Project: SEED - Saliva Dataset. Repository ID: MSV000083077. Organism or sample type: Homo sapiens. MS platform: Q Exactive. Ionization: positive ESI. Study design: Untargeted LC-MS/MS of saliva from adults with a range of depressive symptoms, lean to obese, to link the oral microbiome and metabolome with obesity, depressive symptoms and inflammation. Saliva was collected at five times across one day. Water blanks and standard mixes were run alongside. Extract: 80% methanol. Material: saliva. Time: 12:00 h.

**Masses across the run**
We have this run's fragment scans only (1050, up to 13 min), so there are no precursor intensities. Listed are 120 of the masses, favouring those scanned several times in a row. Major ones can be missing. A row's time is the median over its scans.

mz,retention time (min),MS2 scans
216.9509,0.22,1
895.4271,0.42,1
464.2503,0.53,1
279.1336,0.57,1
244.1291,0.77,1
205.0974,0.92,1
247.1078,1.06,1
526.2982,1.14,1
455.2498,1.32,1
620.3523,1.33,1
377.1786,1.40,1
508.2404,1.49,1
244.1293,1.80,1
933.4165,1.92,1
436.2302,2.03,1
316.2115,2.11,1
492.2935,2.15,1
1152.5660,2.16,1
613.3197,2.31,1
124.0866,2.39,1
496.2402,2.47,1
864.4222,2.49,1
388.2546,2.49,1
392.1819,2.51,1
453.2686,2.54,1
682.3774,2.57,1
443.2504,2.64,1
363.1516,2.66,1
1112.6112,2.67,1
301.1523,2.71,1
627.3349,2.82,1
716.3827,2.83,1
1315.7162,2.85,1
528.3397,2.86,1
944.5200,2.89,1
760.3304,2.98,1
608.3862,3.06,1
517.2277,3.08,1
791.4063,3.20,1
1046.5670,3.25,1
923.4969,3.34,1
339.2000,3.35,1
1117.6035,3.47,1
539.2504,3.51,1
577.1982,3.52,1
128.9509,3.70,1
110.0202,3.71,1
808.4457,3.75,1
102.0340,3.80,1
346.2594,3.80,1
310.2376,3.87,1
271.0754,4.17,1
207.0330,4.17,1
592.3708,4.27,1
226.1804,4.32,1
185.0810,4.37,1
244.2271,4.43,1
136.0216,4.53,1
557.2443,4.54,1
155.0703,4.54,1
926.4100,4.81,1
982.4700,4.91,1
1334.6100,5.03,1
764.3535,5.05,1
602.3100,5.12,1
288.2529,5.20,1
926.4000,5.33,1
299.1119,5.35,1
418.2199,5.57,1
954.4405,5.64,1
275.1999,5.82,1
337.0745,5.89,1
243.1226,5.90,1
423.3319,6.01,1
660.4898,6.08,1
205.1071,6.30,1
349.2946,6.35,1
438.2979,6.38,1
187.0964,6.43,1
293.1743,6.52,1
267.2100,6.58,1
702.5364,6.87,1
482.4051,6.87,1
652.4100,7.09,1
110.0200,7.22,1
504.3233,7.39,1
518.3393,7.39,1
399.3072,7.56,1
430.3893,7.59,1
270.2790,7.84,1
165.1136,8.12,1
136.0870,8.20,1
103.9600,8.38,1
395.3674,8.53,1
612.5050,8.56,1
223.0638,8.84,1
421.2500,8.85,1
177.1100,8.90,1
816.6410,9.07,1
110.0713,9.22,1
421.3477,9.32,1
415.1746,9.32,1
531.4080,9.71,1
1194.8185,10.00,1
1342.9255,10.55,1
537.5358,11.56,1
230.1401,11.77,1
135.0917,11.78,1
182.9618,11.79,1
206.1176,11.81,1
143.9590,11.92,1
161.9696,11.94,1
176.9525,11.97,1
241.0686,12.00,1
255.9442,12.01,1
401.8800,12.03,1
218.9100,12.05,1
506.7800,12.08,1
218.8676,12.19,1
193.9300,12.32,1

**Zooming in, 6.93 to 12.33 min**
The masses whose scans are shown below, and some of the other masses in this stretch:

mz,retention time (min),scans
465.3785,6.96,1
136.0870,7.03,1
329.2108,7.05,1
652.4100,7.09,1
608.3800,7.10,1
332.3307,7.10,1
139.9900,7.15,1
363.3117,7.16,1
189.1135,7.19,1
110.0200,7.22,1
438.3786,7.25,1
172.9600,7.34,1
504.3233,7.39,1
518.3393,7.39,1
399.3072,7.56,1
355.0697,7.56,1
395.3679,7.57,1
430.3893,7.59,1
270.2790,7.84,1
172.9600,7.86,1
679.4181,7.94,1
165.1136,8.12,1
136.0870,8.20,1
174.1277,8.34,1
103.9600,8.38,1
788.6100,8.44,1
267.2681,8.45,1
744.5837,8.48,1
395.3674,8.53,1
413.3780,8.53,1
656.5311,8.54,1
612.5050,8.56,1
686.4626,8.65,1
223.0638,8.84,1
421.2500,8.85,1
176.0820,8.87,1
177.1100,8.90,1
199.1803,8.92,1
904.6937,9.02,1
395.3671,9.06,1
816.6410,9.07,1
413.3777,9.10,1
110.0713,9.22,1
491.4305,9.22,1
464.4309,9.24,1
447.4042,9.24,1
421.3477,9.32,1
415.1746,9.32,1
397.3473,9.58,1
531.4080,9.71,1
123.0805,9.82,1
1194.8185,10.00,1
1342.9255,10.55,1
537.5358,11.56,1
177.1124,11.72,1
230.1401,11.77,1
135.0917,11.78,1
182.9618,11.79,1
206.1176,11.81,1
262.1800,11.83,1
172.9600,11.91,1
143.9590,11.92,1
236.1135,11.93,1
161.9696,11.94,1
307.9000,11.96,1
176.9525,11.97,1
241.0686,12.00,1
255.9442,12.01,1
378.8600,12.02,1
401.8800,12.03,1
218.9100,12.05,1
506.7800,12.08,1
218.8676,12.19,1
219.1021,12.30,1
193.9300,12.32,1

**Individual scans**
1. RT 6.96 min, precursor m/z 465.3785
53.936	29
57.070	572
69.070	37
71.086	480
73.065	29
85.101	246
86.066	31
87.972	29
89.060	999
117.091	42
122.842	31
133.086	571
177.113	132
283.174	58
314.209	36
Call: Ion C25H53O7+, likely [M+H]+ of C25H52O7; structure open. (p = 0.97). Likely class: Organooxygen compounds.
Peak assignments: 117.091 C6H13O2+; 85.101 C6H13+; 71.086 C5H11+; 57.070 C4H9+

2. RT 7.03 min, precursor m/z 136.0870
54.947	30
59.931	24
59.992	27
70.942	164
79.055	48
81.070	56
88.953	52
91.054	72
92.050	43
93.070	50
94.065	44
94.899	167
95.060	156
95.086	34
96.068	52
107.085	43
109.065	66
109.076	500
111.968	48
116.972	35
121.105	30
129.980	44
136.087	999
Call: The ion is C7H10N3+. (p = 1.00).
Peak assignments: 136.087 precursor; 109.076 C6H9N2+ loss of HCN; 95.060 C5H7N2+ loss of C2H3N; 94.065 C6H8N+ loss of CH2N2; 92.050 C6H6N+ loss of CH4N2; 81.070 C6H9+ loss of CHN3; 79.055 C6H7+ loss of CH3N3

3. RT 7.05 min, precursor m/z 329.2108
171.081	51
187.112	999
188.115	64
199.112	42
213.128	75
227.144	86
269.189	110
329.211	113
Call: The ion is C21H29O3+. (p = 1.00). Likely class: Prenol lipids.
Peak assignments: 329.211 precursor; 269.189 C19H25O+ loss of C2H4O2; 227.144 C16H19O+; 213.128 C15H17O+; 199.112 C14H15O+; 187.112 C13H15O+; 171.081 C12H11O+

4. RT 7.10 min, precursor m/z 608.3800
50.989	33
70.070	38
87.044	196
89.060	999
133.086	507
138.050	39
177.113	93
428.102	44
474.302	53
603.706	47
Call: Formula candidates: C33H54NO9+, score 0.61. Assuming C33H54NO9+: fragment formulas: 474.302 C31H40NO3+, 87.044 C4H7O2+.

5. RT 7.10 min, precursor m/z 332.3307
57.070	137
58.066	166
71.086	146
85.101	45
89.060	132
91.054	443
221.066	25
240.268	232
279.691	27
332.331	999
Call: [M]+ of C23H42N: Benzyl-dimethyl-tetradecylammonium, CCCCCCCCCCCCCC[N+](C)(C)Cc1ccccc1, or an isomer much like it. (p = 0.95).
Peak assignments: 332.331 precursor; 240.268 C16H34N+ loss of C7H8; 91.054 C7H7+; 85.101 C6H13+; 71.086 C5H11+; 58.066 C3H8N+; 57.070 C4H9+

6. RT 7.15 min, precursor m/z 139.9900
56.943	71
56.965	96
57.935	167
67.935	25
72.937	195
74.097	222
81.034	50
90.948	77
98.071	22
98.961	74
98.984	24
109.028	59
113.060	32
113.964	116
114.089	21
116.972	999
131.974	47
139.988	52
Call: Unassigned.

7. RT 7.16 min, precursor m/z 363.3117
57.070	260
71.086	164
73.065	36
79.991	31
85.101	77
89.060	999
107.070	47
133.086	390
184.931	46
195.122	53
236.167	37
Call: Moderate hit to 3,6,9,12-Tetraoxatetracosan-1-ol, CCCCCCCCCCCCOCCOCCOCCOCCO; C20H42O5 as [M+H]+. The formula is firmer than the structure. The spectrum does not place double bonds or branches.
Peak assignments: 195.122 C8H19O5+; 107.070 C4H11O3+; 85.101 C6H13+; 73.065 C4H9O+; 71.086 C5H11+; 57.070 C4H9+

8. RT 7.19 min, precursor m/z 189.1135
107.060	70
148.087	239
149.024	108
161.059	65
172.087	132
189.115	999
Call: The ion is C10H13N4+. (p = 0.98).
Peak assignments: 189.115 precursor; 172.087 C10H10N3+ loss of NH3; 148.087 C8H10N3+ loss of C2H3N; 107.060 C6H7N2+ loss of C4H6N2

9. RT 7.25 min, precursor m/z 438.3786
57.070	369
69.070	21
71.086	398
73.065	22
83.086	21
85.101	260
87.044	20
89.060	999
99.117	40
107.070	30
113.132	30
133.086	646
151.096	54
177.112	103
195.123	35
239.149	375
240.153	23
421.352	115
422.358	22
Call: Ion C23H52NO6+, likely [M+NH4]+ of C23H48O6; structure open. (p = 0.99).
Peak assignments: 421.352 C23H49O6+ loss of NH3; 239.149 C10H23O6+; 151.096 C6H15O4+; 85.101 C6H13+; 71.086 C5H11+; 57.070 C4H9+

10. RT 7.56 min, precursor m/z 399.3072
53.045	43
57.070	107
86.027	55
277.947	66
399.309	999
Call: The ion is C21H44NaO5+. This ion alone may not settle the call.

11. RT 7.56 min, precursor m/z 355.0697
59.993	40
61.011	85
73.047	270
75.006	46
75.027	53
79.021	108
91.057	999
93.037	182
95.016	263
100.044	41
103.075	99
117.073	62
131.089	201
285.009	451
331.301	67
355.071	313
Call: Reads as siloxane background ion. This scan alone may not settle the call. (p = 0.93)

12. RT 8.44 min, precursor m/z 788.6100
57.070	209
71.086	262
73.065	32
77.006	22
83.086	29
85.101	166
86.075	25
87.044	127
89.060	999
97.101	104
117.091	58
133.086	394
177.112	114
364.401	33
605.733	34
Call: Ion C40H86NO13+, likely [M+NH4]+ of C40H82O13; structure open. (p = 0.98).
Peak assignments: 177.112 C8H17O4+; 133.086 C6H13O3+; 117.091 C6H13O2+; 97.101 C7H13+; 89.060 C4H9O2+; 87.044 C4H7O2+; 85.101 C6H13+; 71.086 C5H11+; 57.070 C4H9+
Ranked candidates for C40H82O13 [M+NH4]+: 48% CCCCCCCCCCCCCCCCOCCOCCOCCOCCOCCOCCOCCOCCOCCOCCOCCOCCO; 3% CCCCCCCCCCCCC(CC)COCCOCCOCCOCCOCCOCCOCCOCCOCCOCCOCCOCCO; 49% something else

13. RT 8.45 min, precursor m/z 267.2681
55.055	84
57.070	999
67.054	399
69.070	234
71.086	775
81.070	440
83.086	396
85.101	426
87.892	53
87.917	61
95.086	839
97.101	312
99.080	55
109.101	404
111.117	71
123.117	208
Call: The ion is C18H35O+. (p = 1.00). Likely class: Fatty Acyls.
Peak assignments: 123.117 C9H15+; 111.117 C8H15+; 109.101 C8H13+; 99.080 C6H11O+; 97.101 C7H13+; 95.086 C7H11+; 85.101 C6H13+; 83.086 C6H11+; 81.070 C6H9+; 71.086 C5H11+; 69.070 C5H9+; 67.054 C5H7+; 57.070 C4H9+; 55.055 C4H7+

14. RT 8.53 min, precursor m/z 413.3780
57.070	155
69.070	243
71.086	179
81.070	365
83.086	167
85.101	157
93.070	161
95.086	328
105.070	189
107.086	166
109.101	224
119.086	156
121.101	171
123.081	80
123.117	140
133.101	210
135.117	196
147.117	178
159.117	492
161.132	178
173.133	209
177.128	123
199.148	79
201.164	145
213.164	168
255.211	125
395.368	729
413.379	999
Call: The ion is C29H49O+. (p = 1.00). Likely class: Steroids and steroid derivatives.
Peak assignments: 413.379 precursor; 395.368 C29H47+ loss of H2O; 255.211 C19H27+; 213.164 C16H21+; 201.164 C15H21+; 199.148 C15H19+; 177.128 C12H17O+; 173.133 C13H17+; 161.132 C12H17+; 159.117 C12H15+; 147.117 C11H15+; 135.117 C10H15+; 133.101 C10H13+; 123.117 C9H15+; 123.081 C8H11O+; 121.101 C9H13+; 119.086 C9H11+; 109.101 C8H13+; 107.086 C8H11+; 105.070 C8H9+; 95.086 C7H11+; 93.070 C7H9+; 85.101 C6H13+; 83.086 C6H11+; 81.070 C6H9+; 71.086 C5H11+; 69.070 C5H9+; 57.070 C4H9+

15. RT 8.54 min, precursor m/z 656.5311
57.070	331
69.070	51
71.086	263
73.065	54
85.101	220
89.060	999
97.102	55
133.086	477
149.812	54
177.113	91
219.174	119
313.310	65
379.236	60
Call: [M+NH4]+ of C34H70O10; probably CCCCCCCCCCCCCCCCOCCOCCOCCOCCOCCOCCOCCOCCOCCO or a near isomer. (p = 0.70). Likely class: Organooxygen compounds.
Peak assignments: 313.310 C20H41O2+; 219.174 C15H23O+; 97.102 C7H13+; 85.101 C6H13+; 73.065 C4H9O+; 71.086 C5H11+; 69.070 C5H9+; 57.070 C4H9+

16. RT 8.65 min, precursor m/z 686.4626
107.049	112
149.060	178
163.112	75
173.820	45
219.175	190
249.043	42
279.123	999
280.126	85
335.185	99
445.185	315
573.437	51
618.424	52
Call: Ion C40H64NO8+, likely [M+NH4]+ of C40H60O8; structure open. (p = 0.94). Likely class: Benzene and substituted derivatives.
Peak assignments: 445.185 C24H29O8+; 335.185 C19H27O5+; 279.123 C15H19O5+; 219.175 C15H23O+; 163.112 C11H15O+; 149.060 C9H9O2+; 107.049 C7H7O+
Ranked candidates for C40H60O8 [M+NH4]+: 19% CC(C)(C)c1cc(CCC(=O)OCC2(COC(=O)CCc3cc(C(C)(C)C)c(O)c(C(C)(C)C)c3)COCOC2)cc(C(C)(C)C)c1O (in silico); 5% CC(COC=O)(COC(=O)CCc1cc(C(C)(C)C)c(O)c(C(C)(C)C)c1)COC(=O)CCc1cc(C(C)(C)C)c(O)c(C(C)(C)C)c1; 76% something else

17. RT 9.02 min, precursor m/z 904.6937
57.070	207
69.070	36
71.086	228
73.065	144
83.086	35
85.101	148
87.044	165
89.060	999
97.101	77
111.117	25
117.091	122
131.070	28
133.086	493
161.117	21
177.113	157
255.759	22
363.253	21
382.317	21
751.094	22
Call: Ion C46H98NO15+, likely [M+NH4]+ of C46H94O15; structure open. (p = 0.93). Likely class: Organooxygen compounds.
Peak assignments: 177.113 C8H17O4+; 133.086 C6H13O3+; 117.091 C6H13O2+; 97.101 C7H13+; 89.060 C4H9O2+; 87.044 C4H7O2+; 85.101 C6H13+; 73.065 C4H9O+; 71.086 C5H11+; 57.070 C4H9+
Ranked candidates for C46H94O15 [M+NH4]+: 49% CCCCCCCCCCCCCCCCCCOCCOCCOCCOCCOCCOCCOCCOCCOCCOCCOCCOCCOCCOCCO; 51% something else

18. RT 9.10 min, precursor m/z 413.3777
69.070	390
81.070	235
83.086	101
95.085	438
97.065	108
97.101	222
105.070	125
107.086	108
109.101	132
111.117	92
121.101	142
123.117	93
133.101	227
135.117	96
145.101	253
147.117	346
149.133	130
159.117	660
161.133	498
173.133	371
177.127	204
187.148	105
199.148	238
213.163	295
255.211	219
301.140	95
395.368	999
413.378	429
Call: The ion is C29H49O+. (p = 1.00). Likely class: Steroids and steroid derivatives.
Peak assignments: 413.378 precursor; 395.368 C29H47+ loss of H2O; 255.211 C19H27+; 213.163 C16H21+; 199.148 C15H19+; 187.148 C14H19+; 177.127 C12H17O+; 173.133 C13H17+; 161.133 C12H17+; 159.117 C12H15+; 149.133 C11H17+; 147.117 C11H15+; 145.101 C11H13+; 135.117 C10H15+; 133.101 C10H13+; 123.117 C9H15+; 121.101 C9H13+; 111.117 C8H15+; 109.101 C8H13+; 107.086 C8H11+; 105.070 C8H9+; 97.101 C7H13+; 97.065 C6H9O+; 95.085 C7H11+; 83.086 C6H11+; 81.070 C6H9+; 69.070 C5H9+

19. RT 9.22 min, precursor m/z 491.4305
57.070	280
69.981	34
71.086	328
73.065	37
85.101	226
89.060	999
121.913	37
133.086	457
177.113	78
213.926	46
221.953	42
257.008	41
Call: The ion is C28H59O6+. (p = 0.99). Likely class: Organooxygen compounds.
Peak assignments: 85.101 C6H13+; 71.086 C5H11+; 57.070 C4H9+

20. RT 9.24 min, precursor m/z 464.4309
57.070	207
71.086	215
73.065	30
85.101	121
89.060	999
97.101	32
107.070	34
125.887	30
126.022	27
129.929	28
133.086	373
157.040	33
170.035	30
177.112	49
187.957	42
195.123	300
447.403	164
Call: [M+NH4]+ of C26H54O5; a weak lead is 2-[2-[2-(2-octadecoxyethoxy)ethoxy]ethoxy]ethanol, CCCCCCCCCCCCCCCCCCOCCOCCOCCOCCO or something close to it. (p = 0.67). Likely class: Organooxygen compounds.
Peak assignments: 447.403 C26H55O5+ loss of NH3; 195.123 C8H19O5+; 85.101 C6H13+; 71.086 C5H11+; 57.070 C4H9+

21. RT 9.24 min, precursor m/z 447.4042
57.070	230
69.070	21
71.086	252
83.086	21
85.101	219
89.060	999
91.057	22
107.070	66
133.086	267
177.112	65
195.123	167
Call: Elutes with scan 20, and together they fit one molecule, C26H54O5, as [M+NH4]+ there and [M+H]+ here. So this ion is probably C26H55O5+.
Peak assignments: 195.123 C8H19O5+; 107.070 C4H11O3+; 85.101 C6H13+; 71.086 C5H11+; 57.070 C4H9+

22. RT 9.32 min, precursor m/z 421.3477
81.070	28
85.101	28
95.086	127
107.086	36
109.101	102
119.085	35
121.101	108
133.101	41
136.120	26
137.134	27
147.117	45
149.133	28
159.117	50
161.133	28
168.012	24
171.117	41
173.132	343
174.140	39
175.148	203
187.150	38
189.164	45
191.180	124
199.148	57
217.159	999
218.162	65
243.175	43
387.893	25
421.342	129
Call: The ion is C30H45O+. (p = 0.98).
Peak assignments: 421.342 precursor; 243.175 C17H23O+; 217.159 C15H21O+; 199.148 C15H19+; 191.180 C14H23+; 189.164 C14H21+; 175.148 C13H19+; 173.132 C13H17+; 171.117 C13H15+; 159.117 C12H15+; 147.117 C11H15+; 133.101 C10H13+; 121.101 C9H13+; 109.101 C8H13+; 95.086 C7H11+

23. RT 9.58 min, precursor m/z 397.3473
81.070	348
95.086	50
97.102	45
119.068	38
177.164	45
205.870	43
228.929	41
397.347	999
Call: The ion is C28H45O+. (p = 0.93). Likely class: Steroids and steroid derivatives.
Peak assignments: 397.347 precursor; 177.164 C13H21+; 97.102 C7H13+; 95.086 C7H11+; 81.070 C6H9+
Ranked candidates for C28H44O [M+H]+: 42% CC(C)CCCC(C)C1CCC2C3CC45C=CC(=O)C4CCC5(C)C3CCC12C; 9% campesta-3,5-dien-7-one, CC(C)C(C)CCC(C)C1CCC2C3C(=O)C=C4C=CCCC4(C)C3CCC12C; 49% something else

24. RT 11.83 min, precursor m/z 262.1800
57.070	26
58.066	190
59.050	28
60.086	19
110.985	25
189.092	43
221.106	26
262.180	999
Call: Tentative composition C16H24NO2+. (p = 0.80).
Peak assignments: 262.180 precursor; 189.092 C12H13O2+ loss of C4H11N; 59.050 C3H7O+; 58.066 C3H8N+; 57.070 C4H9+

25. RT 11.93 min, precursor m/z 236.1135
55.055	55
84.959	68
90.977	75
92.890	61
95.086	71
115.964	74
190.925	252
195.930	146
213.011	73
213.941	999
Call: Tentative composition C9H18NO6+. This ion alone may not settle the call. Some main peaks are unassigned, so the spectrum may be mixed.

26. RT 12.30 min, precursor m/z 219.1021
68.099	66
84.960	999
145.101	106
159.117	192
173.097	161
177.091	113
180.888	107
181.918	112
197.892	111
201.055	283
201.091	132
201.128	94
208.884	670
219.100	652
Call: Precursor loses H2O to 201.091, C2H2O to 177.091, CH2O2 to 173.097, C2H2O3 to 145.101. Fragments with one fitting formula: 159.117 C12H15+, 145.101 C11H13+.

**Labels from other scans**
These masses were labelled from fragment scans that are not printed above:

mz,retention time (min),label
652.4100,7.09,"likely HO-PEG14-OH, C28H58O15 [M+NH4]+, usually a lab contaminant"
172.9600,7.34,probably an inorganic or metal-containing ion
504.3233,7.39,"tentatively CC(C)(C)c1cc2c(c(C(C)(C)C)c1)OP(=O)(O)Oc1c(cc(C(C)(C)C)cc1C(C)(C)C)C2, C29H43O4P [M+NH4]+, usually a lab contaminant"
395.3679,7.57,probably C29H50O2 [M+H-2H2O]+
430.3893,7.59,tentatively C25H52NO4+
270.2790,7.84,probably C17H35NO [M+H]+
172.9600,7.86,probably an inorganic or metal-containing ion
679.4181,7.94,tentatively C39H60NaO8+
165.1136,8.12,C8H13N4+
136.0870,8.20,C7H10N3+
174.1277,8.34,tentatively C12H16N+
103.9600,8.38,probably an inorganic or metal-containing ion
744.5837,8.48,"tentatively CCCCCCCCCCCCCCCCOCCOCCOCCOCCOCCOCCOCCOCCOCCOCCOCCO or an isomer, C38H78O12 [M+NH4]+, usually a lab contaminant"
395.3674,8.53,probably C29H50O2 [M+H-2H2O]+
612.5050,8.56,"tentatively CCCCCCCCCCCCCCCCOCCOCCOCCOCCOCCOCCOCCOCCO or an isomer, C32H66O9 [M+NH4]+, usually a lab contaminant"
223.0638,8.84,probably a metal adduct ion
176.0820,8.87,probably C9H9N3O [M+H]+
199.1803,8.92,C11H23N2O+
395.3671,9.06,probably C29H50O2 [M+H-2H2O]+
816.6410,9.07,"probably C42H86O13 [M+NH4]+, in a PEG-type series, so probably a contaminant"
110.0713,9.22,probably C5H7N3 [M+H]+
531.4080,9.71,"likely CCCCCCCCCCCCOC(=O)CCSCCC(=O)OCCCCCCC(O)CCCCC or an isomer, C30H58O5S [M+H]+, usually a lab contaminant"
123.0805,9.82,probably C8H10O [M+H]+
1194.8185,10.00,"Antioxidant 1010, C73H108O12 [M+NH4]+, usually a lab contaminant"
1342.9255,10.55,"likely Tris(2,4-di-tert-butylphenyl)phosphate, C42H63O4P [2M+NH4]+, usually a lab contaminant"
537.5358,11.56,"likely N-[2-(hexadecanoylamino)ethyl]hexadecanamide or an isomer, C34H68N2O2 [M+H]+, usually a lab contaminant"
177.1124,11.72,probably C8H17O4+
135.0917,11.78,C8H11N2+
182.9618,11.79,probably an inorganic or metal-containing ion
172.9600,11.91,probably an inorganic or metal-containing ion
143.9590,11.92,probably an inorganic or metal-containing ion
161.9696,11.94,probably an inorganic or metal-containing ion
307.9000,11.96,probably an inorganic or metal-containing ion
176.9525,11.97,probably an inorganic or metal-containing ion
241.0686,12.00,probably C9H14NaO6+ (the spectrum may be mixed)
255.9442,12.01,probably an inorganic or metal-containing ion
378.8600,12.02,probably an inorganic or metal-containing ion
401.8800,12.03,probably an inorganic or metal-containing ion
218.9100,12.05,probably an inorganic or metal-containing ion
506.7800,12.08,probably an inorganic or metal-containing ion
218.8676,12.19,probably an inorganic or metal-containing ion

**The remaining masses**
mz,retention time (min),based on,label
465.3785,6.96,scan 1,probably C25H52O7 [M+H]+
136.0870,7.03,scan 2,C7H10N3+
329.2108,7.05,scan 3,C21H29O3+
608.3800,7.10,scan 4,unlabelled
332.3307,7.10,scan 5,"Benzyl-dimethyl-tetradecylammonium or an isomer, C23H42N [M]+, usually a lab contaminant"
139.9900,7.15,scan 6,unlabelled
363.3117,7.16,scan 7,"tentatively 3,6,9,12-Tetraoxatetracosan-1-ol or an isomer, C20H42O5 [M+H]+, usually a lab contaminant"
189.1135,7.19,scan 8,C10H13N4+
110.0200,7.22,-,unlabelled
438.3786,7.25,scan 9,probably C23H48O6 [M+NH4]+
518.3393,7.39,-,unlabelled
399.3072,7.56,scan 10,probably C21H44NaO5+
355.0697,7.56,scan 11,probably a siloxane background ion
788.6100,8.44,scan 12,"probably C40H82O13 [M+NH4]+, in a PEG-type series, so probably a contaminant"
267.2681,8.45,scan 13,C18H35O+
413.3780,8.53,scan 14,C29H49O+
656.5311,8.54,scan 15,"likely CCCCCCCCCCCCCCCCOCCOCCOCCOCCOCCOCCOCCOCCOCCO or an isomer, C34H70O10 [M+NH4]+, usually a lab contaminant"
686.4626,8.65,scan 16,probably C40H60O8 [M+NH4]+
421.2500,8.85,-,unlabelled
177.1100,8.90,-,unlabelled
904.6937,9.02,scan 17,"probably C46H94O15 [M+NH4]+, in a PEG-type series, so probably a contaminant"
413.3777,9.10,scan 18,C29H49O+
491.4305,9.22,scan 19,C28H59O6+
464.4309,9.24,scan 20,"tentatively 2-[2-[2-(2-octadecoxyethoxy)ethoxy]ethoxy]ethanol or an isomer, C26H54O5 [M+NH4]+, usually a lab contaminant"
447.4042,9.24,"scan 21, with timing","probably [M+H]+ of the molecule that gives 464.4309 (C26H54O5), usually a lab contaminant"
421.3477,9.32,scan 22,C30H45O+
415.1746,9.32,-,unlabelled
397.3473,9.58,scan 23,C28H45O+
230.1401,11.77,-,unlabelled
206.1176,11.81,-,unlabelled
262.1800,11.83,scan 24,tentatively C16H24NO2+
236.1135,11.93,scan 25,tentatively C9H18NO6+ (the spectrum may be mixed)
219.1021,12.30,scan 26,unlabelled
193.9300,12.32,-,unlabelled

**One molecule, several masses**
- At 9.24 min, 2 masses probably come from one molecule, tentatively 2-[2-[2-(2-octadecoxyethoxy)ethoxy]ethoxy]ethanol or an isomer (C26H54O5), usually a lab contaminant: 464.4309 [M+NH4]+ and 447.4042 [M+H]+.